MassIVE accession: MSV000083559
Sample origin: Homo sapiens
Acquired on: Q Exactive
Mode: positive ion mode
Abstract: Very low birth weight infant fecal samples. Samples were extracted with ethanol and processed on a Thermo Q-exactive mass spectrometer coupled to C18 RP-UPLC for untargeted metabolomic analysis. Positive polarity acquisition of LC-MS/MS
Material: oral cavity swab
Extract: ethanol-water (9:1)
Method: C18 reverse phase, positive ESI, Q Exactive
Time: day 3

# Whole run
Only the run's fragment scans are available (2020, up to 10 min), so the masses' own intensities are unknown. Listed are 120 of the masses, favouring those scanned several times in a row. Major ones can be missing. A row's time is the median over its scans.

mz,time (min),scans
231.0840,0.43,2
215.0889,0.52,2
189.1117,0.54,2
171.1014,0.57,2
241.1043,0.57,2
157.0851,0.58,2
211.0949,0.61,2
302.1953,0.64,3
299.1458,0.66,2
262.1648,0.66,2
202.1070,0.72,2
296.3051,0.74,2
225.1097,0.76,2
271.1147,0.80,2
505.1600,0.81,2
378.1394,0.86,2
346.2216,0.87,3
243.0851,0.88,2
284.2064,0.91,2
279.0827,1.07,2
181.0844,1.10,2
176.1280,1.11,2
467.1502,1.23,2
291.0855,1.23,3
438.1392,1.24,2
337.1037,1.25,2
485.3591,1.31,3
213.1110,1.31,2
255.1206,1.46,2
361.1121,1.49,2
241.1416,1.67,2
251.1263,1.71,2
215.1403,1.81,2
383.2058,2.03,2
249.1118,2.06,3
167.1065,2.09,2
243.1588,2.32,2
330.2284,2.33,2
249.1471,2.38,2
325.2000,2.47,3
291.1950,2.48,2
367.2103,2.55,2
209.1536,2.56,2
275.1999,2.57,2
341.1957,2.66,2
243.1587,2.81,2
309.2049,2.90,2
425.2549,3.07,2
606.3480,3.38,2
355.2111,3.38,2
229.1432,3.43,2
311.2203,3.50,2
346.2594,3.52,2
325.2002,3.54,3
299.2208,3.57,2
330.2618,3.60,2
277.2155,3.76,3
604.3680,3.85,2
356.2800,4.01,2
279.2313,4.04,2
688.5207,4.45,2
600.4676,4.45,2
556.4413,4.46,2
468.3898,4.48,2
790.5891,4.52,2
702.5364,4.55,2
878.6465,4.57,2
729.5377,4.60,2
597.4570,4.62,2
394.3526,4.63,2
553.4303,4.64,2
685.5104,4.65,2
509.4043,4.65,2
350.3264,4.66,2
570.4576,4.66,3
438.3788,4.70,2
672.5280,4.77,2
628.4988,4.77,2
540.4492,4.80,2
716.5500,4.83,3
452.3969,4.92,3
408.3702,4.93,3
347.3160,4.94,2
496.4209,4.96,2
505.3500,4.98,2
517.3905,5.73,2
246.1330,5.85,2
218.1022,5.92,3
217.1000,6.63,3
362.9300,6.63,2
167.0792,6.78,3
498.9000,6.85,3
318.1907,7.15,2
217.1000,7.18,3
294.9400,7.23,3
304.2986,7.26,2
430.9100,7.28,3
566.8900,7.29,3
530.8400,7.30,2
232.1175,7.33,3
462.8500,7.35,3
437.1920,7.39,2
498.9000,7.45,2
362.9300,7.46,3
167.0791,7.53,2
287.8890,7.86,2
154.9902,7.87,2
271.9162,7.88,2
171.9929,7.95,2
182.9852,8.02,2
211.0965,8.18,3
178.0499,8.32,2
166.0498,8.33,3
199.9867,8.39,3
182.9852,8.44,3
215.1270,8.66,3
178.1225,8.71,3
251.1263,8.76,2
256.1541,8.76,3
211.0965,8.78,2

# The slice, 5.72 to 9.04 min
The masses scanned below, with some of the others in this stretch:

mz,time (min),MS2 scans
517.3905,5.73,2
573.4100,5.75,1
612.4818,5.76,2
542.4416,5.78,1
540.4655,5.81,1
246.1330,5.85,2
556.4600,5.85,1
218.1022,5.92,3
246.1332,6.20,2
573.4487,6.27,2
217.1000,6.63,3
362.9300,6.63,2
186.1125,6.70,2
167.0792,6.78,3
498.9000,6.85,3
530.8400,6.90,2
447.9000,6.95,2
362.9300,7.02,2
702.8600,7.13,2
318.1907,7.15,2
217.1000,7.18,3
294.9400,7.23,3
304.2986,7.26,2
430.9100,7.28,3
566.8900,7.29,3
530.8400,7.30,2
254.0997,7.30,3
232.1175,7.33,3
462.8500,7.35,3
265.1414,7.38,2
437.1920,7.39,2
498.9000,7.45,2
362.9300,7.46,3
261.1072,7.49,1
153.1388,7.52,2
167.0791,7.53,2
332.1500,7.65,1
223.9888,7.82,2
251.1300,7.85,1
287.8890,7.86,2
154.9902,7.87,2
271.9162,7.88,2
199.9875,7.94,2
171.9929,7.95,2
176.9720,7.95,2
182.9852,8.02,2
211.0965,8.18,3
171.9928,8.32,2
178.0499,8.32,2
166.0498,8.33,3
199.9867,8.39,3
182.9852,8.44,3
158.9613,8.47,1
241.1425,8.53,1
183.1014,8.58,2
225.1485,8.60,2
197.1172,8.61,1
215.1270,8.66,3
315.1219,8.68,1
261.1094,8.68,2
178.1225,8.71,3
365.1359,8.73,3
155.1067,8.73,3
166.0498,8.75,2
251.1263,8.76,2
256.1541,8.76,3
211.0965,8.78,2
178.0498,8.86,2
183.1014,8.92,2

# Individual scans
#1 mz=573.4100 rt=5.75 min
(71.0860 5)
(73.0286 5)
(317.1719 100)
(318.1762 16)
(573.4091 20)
C33H58NaO6+; most likely C33H58O6 as [M+Na]+. No structure assigned.
Fragment ions:
  573.4091 C33H58NaO6+ precursor
  317.1719 C17H26NaO4+
  73.0286 C3H5O2+
  71.0860 C5H11+

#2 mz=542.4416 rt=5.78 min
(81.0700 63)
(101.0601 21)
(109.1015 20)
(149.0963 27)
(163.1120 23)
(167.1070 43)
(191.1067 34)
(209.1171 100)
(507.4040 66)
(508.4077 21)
C31H60NO6+; most likely C31H56O6 as [M+NH4]+. No structure assigned.
Fragment ions:
  507.4040 C31H55O5+ (H2O + NH3 lost)
  209.1171 C12H17O3+
  191.1067 C12H15O2+
  167.1070 C10H15O2+
  163.1120 C11H15O+
  149.0963 C10H13O+
  109.1015 C8H13+
  101.0601 C5H9O2+
  81.0700 C6H9+

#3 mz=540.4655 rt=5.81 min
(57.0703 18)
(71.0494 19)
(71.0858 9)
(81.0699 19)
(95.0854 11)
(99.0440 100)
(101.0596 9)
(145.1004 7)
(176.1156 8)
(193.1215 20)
Ion formula probably C32H62NO5+. Another ion of the same compound would help confirm this.
Fragment ions:
  193.1215 C12H17O2+
  145.1004 C11H13+
  101.0596 C5H9O2+
  99.0440 C5H7O2+
  95.0854 C7H11+
  81.0699 C6H9+
  71.0858 C5H11+
  71.0494 C4H7O+
  57.0703 C4H9+

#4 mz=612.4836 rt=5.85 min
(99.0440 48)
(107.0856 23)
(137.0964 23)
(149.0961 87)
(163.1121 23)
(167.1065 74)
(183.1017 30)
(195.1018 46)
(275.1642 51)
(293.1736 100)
C35H66NO7+; most likely C35H62O7 as [M+NH4]+. No structure assigned. This scan alone may not settle the call.
Fragment ions:
  293.1736 C17H25O4+
  275.1642 C17H23O3+
  195.1018 C11H15O3+
  183.1017 C10H15O3+
  167.1065 C10H15O2+
  163.1121 C11H15O+
  149.0961 C10H13O+
  137.0964 C9H13O+
  107.0856 C8H11+
  99.0440 C5H7O2+

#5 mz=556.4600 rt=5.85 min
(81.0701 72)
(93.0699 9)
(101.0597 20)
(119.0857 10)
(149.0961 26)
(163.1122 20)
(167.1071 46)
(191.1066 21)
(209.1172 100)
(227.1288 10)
C32H62NO6+; most likely C32H58O6 as [M+NH4]+. No structure assigned.
Fragment ions:
  227.1288 C12H19O4+
  209.1172 C12H17O3+
  191.1066 C12H15O2+
  167.1071 C10H15O2+
  163.1122 C11H15O+
  149.0961 C10H13O+
  119.0857 C9H11+
  101.0597 C5H9O2+
  93.0699 C7H9+
  81.0701 C6H9+

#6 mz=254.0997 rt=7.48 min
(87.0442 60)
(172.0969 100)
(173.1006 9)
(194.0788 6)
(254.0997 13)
[M+Na]+ of C10H17NO5; best candidate, uncertain: 2-[acetyl(2-acetyloxyethyl)amino]ethyl acetate, CC(=O)OCCN(CCOC(C)=O)C(C)=O. Likely class: Carboxylic acids and derivatives.
Fragment ions:
  254.0997 C10H17NNaO5+ precursor
  194.0788 C8H13NNaO3+ (C2H4O2 lost)
  172.0969 C8H14NO3+ (C2H3NaO2 lost)
  87.0442 C4H7O2+
Structure candidates for C10H17NO5 [M+Na]+, most likely first:
  2-[acetyl(2-acetyloxyethyl)amino]ethyl acetate, CC(=O)OCCN(CCOC(C)=O)C(C)=O (0.65)
  other (0.35)

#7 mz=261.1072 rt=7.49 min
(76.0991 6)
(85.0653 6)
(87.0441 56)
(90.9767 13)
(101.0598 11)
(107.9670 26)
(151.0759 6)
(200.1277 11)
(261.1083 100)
Small ions: 87.0441 C4H7O2+, 85.0653 C5H9O+.

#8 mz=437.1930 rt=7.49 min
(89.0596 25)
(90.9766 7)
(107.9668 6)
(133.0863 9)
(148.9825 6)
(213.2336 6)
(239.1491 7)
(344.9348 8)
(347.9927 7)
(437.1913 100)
Ion formula probably C24H30NaO6+. This scan alone may not settle the call.
Fragment ions:
  437.1913 C24H30NaO6+ precursor
  239.1491 C10H23O6+

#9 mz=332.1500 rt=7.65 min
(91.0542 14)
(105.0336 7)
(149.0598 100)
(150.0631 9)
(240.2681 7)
C18H22NO5+; most likely C18H18O5 as [M+NH4]+. No structure assigned.
Fragment ions:
  149.0598 C9H9O2+
  105.0336 C7H5O+
  91.0542 C7H7+
Structure candidates for C18H18O5 [M+NH4]+, most likely first:
  Diethylene glycol dibenzoate, O=C(OCCOCCOC(=O)c1ccccc1)c1ccccc1 (0.32)
  2-phenyl-2-[(2-phenyl-1,3-dioxolan-2-yl)oxy]-1,3-dioxolane, c1ccc(C2(OC3(c4ccccc4)OCCO3)OCCO2)cc1 (0.04)
  other (0.64)

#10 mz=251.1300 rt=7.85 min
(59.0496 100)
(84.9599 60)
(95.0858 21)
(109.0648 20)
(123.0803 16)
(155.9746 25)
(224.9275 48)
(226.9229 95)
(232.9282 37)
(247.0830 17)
Small ions: 95.0858 C7H11+, 59.0496 C3H7O+.

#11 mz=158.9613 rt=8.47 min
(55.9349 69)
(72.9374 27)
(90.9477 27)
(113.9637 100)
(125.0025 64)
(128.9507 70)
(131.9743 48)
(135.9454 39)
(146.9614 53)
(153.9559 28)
Reads as salt cluster ion.

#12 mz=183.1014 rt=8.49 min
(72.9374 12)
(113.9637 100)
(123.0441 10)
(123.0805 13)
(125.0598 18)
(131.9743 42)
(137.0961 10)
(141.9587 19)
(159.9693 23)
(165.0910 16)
C10H15O3+; most likely C10H14O3 as [M+H]+. No structure assigned. Some main peaks are unassigned, so the spectrum may be mixed.

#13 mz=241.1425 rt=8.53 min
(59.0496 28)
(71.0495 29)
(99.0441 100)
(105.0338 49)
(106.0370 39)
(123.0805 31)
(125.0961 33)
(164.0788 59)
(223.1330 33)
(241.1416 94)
Mass differences fit H2O to 223.1330. Small ions: 71.0495 C4H7O+, 59.0496 C3H7O+.

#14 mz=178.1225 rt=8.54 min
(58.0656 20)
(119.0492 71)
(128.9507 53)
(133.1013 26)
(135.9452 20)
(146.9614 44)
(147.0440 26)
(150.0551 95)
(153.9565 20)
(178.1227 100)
C11H16NO+; most likely C11H15NO as [M+H]+. No structure assigned. Some main peaks are unassigned, so the spectrum may be mixed.

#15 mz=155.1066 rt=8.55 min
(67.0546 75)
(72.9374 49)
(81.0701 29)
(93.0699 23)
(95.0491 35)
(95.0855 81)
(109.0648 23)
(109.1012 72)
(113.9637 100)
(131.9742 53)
The ion is C9H15O2+.
Fragment ions:
  109.1012 C8H13+ (CH2O2 lost)
  109.0648 C7H9O+ (C2H6O lost)
  95.0855 C7H11+ (C2H4O2 lost)
  95.0491 C6H7O+ (C3H8O lost)
  93.0699 C7H9+ (C2H6O2 lost)
  81.0701 C6H9+ (C3H6O2 lost)
  67.0546 C5H7+ (C4H8O2 lost)
Structure candidates, most likely first:
  5-pentyl-3H-furan-2-one, CCCCCC1=CCC(=O)O1 as [M+H]+ (0.05)
  4-oxononanoic acid, CCCCCC(=O)CCC(=O)O as [M+H-H2O]+ (0.05)
  other (0.90)

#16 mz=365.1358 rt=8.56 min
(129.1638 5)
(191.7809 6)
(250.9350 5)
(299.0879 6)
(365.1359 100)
[M+Na]+ of C20H22O5, probably CCCOC(=O)C1C2C=CC(C2)C1C(=O)OCC(=O)c1ccccc1.

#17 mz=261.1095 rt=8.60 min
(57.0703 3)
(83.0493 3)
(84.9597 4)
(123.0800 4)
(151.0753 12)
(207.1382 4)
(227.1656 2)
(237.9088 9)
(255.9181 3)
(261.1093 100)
Reads as inorganic or metal-containing ion. This scan alone may not settle the call.

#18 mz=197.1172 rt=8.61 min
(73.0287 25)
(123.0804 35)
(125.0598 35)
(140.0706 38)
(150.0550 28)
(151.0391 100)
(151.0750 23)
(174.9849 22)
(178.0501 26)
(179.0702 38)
The ion is C11H17O3+.
Fragment ions:
  151.0750 C9H11O2+ (C2H6O lost)
  125.0598 C7H9O2+ (C4H8O lost)
  73.0287 C3H5O2+

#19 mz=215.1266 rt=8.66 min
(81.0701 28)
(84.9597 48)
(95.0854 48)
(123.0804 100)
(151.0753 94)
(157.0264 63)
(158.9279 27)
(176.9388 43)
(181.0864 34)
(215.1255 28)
Ion formula probably C11H19O4+. Another ion of the same compound would help confirm this.
Fragment ions:
  215.1255 C11H19O4+ precursor
  181.0864 C10H13O3+
  151.0753 C9H11O2+
  95.0854 C7H11+
  81.0701 C6H9+

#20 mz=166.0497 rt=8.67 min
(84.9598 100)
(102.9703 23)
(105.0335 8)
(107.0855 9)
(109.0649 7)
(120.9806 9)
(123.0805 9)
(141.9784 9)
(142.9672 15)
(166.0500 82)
Ion formula probably C8H8NO3+. This spectrum alone may not be enough to confirm it. Some main peaks are unassigned, so the spectrum may be mixed.

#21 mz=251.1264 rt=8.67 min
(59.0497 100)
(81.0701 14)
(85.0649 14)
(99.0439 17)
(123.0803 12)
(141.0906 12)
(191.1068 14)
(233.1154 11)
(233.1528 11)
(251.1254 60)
Mass differences fit H2O to 233.1154. Small ions: 85.0649 C5H9O+, 81.0701 C6H9+, 59.0497 C3H7O+. Tentative formulas, best first: C14H19O4+, score 0.44.

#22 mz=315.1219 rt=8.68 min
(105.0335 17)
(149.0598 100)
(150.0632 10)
[M+H]+ of C18H18O5, probably Diethylene glycol dibenzoate, O=C(OCCOCCOC(=O)c1ccccc1)c1ccccc1.
Fragment ions:
  149.0598 C9H9O2+
  105.0335 C7H5O+ benzoyl
Structure candidates for C18H18O5 [M+H]+, most likely first:
  Diethylene glycol dibenzoate, O=C(OCCOCCOC(=O)c1ccccc1)c1ccccc1 (0.84)
  other (0.16)

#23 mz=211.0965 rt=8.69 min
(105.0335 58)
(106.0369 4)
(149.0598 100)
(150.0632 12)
Tentatively 2-(2-Hydroxyethoxy)ethyl benzoate, O=C(OCCOCCO)c1ccccc1 or a related isomer (C11H14O4, [M+H]+). Likely class: Benzene and substituted derivatives.
Fragment ions:
  149.0598 C9H9O2+ (C2H6O2 lost)
  105.0335 C7H5O+
Structure candidates for C11H14O4 [M+H]+, most likely first:
  2-(2-Hydroxyethoxy)ethyl benzoate, O=C(OCCOCCO)c1ccccc1 (0.45)
  other (0.55)

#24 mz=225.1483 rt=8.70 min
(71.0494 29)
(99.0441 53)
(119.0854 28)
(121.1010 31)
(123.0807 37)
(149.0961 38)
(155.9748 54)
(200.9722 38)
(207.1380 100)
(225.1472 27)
C13H21O3+; most likely C13H20O3 as [M+H]+. No structure assigned.
Fragment ions:
  225.1472 C13H21O3+ precursor
  207.1380 C13H19O2+ (H2O lost)
  149.0961 C10H13O+ (C3H8O2 lost)
  119.0854 C9H11+
  99.0441 C5H7O2+
  71.0494 C4H7O+

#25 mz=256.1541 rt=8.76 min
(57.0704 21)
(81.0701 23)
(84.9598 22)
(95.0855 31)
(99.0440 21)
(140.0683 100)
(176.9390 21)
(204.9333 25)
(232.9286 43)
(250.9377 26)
Ion formula probably C13H22NO4+. Another ion of the same compound would help confirm this. Some main peaks are unassigned, so the spectrum may be mixed.

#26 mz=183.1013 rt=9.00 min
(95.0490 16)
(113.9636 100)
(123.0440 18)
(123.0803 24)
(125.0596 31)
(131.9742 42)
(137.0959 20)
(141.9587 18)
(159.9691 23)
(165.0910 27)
C10H15O3+; most likely C10H14O3 as [M+H]+. No structure assigned.

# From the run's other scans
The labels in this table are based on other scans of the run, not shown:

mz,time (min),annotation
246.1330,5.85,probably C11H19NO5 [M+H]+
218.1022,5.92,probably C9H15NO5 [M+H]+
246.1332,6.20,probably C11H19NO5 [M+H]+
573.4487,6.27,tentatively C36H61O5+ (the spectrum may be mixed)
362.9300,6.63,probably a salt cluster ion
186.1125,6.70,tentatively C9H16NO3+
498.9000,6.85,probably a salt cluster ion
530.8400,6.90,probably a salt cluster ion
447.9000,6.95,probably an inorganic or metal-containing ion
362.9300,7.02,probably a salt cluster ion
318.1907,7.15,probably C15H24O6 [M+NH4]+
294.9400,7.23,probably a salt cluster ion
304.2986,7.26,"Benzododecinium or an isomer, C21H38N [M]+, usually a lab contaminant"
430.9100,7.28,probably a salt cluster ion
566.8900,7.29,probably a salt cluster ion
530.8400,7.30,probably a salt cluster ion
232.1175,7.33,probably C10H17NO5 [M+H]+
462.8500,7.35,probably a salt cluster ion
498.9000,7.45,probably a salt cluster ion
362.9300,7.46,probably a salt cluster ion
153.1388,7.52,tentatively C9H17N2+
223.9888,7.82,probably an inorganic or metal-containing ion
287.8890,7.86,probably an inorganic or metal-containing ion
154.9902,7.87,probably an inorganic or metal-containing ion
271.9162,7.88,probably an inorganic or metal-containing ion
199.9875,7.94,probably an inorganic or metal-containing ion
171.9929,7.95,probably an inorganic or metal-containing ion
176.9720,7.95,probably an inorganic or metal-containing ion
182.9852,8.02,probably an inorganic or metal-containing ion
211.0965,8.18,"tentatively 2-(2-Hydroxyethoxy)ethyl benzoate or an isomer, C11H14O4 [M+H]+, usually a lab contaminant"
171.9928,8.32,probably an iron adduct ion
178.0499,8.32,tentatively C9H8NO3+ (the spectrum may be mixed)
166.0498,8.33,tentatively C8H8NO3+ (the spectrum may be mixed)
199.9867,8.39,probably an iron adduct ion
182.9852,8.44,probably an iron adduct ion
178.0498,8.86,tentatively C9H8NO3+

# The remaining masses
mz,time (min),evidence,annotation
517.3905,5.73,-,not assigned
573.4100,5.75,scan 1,probably C33H58O6 [M+Na]+
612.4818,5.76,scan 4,probably C35H62O7 [M+NH4]+
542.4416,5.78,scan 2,probably C31H56O6 [M+NH4]+
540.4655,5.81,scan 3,tentatively C32H62NO5+
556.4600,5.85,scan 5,probably C32H58O6 [M+NH4]+
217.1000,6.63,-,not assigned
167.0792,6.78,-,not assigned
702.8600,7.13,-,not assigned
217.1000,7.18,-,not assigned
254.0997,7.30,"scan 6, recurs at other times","tentatively 2-[acetyl(2-acetyloxyethyl)amino]ethyl acetate, C10H17NO5 [M+Na]+, usually a lab contaminant (perhaps background, or a peak's tail)"
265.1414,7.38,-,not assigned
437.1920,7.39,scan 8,tentatively C24H30NaO6+
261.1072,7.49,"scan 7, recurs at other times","not assigned (perhaps background, or a peak's tail)"
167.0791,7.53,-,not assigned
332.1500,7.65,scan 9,probably C18H18O5 [M+NH4]+
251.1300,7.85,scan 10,not assigned
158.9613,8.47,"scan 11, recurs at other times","probably a salt cluster ion (perhaps background, or a peak's tail)"
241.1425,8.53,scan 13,not assigned
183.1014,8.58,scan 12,probably C10H14O3 [M+H]+ (the spectrum may be mixed)
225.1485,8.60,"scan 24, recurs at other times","probably C13H20O3 [M+H]+ (perhaps background, or a peak's tail)"
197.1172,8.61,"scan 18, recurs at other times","C11H17O3+ (perhaps background, or a peak's tail)"
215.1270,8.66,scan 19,tentatively C11H19O4+
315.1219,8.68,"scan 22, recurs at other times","likely Diethylene glycol dibenzoate, C18H18O5 [M+H]+, usually a lab contaminant (perhaps background, or a peak's tail)"
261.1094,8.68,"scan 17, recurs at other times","probably an inorganic or metal-containing ion (perhaps background, or a peak's tail)"
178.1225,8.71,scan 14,probably C11H15NO [M+H]+ (the spectrum may be mixed)
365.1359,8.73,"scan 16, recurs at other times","likely CCCOC(=O)C1C2C=CC(C2)C1C(=O)OCC(=O)c1ccccc1, C20H22O5 [M+Na]+ (perhaps background, or a peak's tail)"
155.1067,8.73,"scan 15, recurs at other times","C9H15O2+ (perhaps background, or a peak's tail)"
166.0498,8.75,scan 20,tentatively C8H8NO3+ (the spectrum may be mixed)
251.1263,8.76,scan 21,not assigned
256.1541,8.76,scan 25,tentatively C13H22NO4+ (the spectrum may be mixed)
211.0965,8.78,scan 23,"tentatively 2-(2-Hydroxyethoxy)ethyl benzoate or an isomer, C11H14O4 [M+H]+, usually a lab contaminant"
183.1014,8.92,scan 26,probably C10H14O3 [M+H]+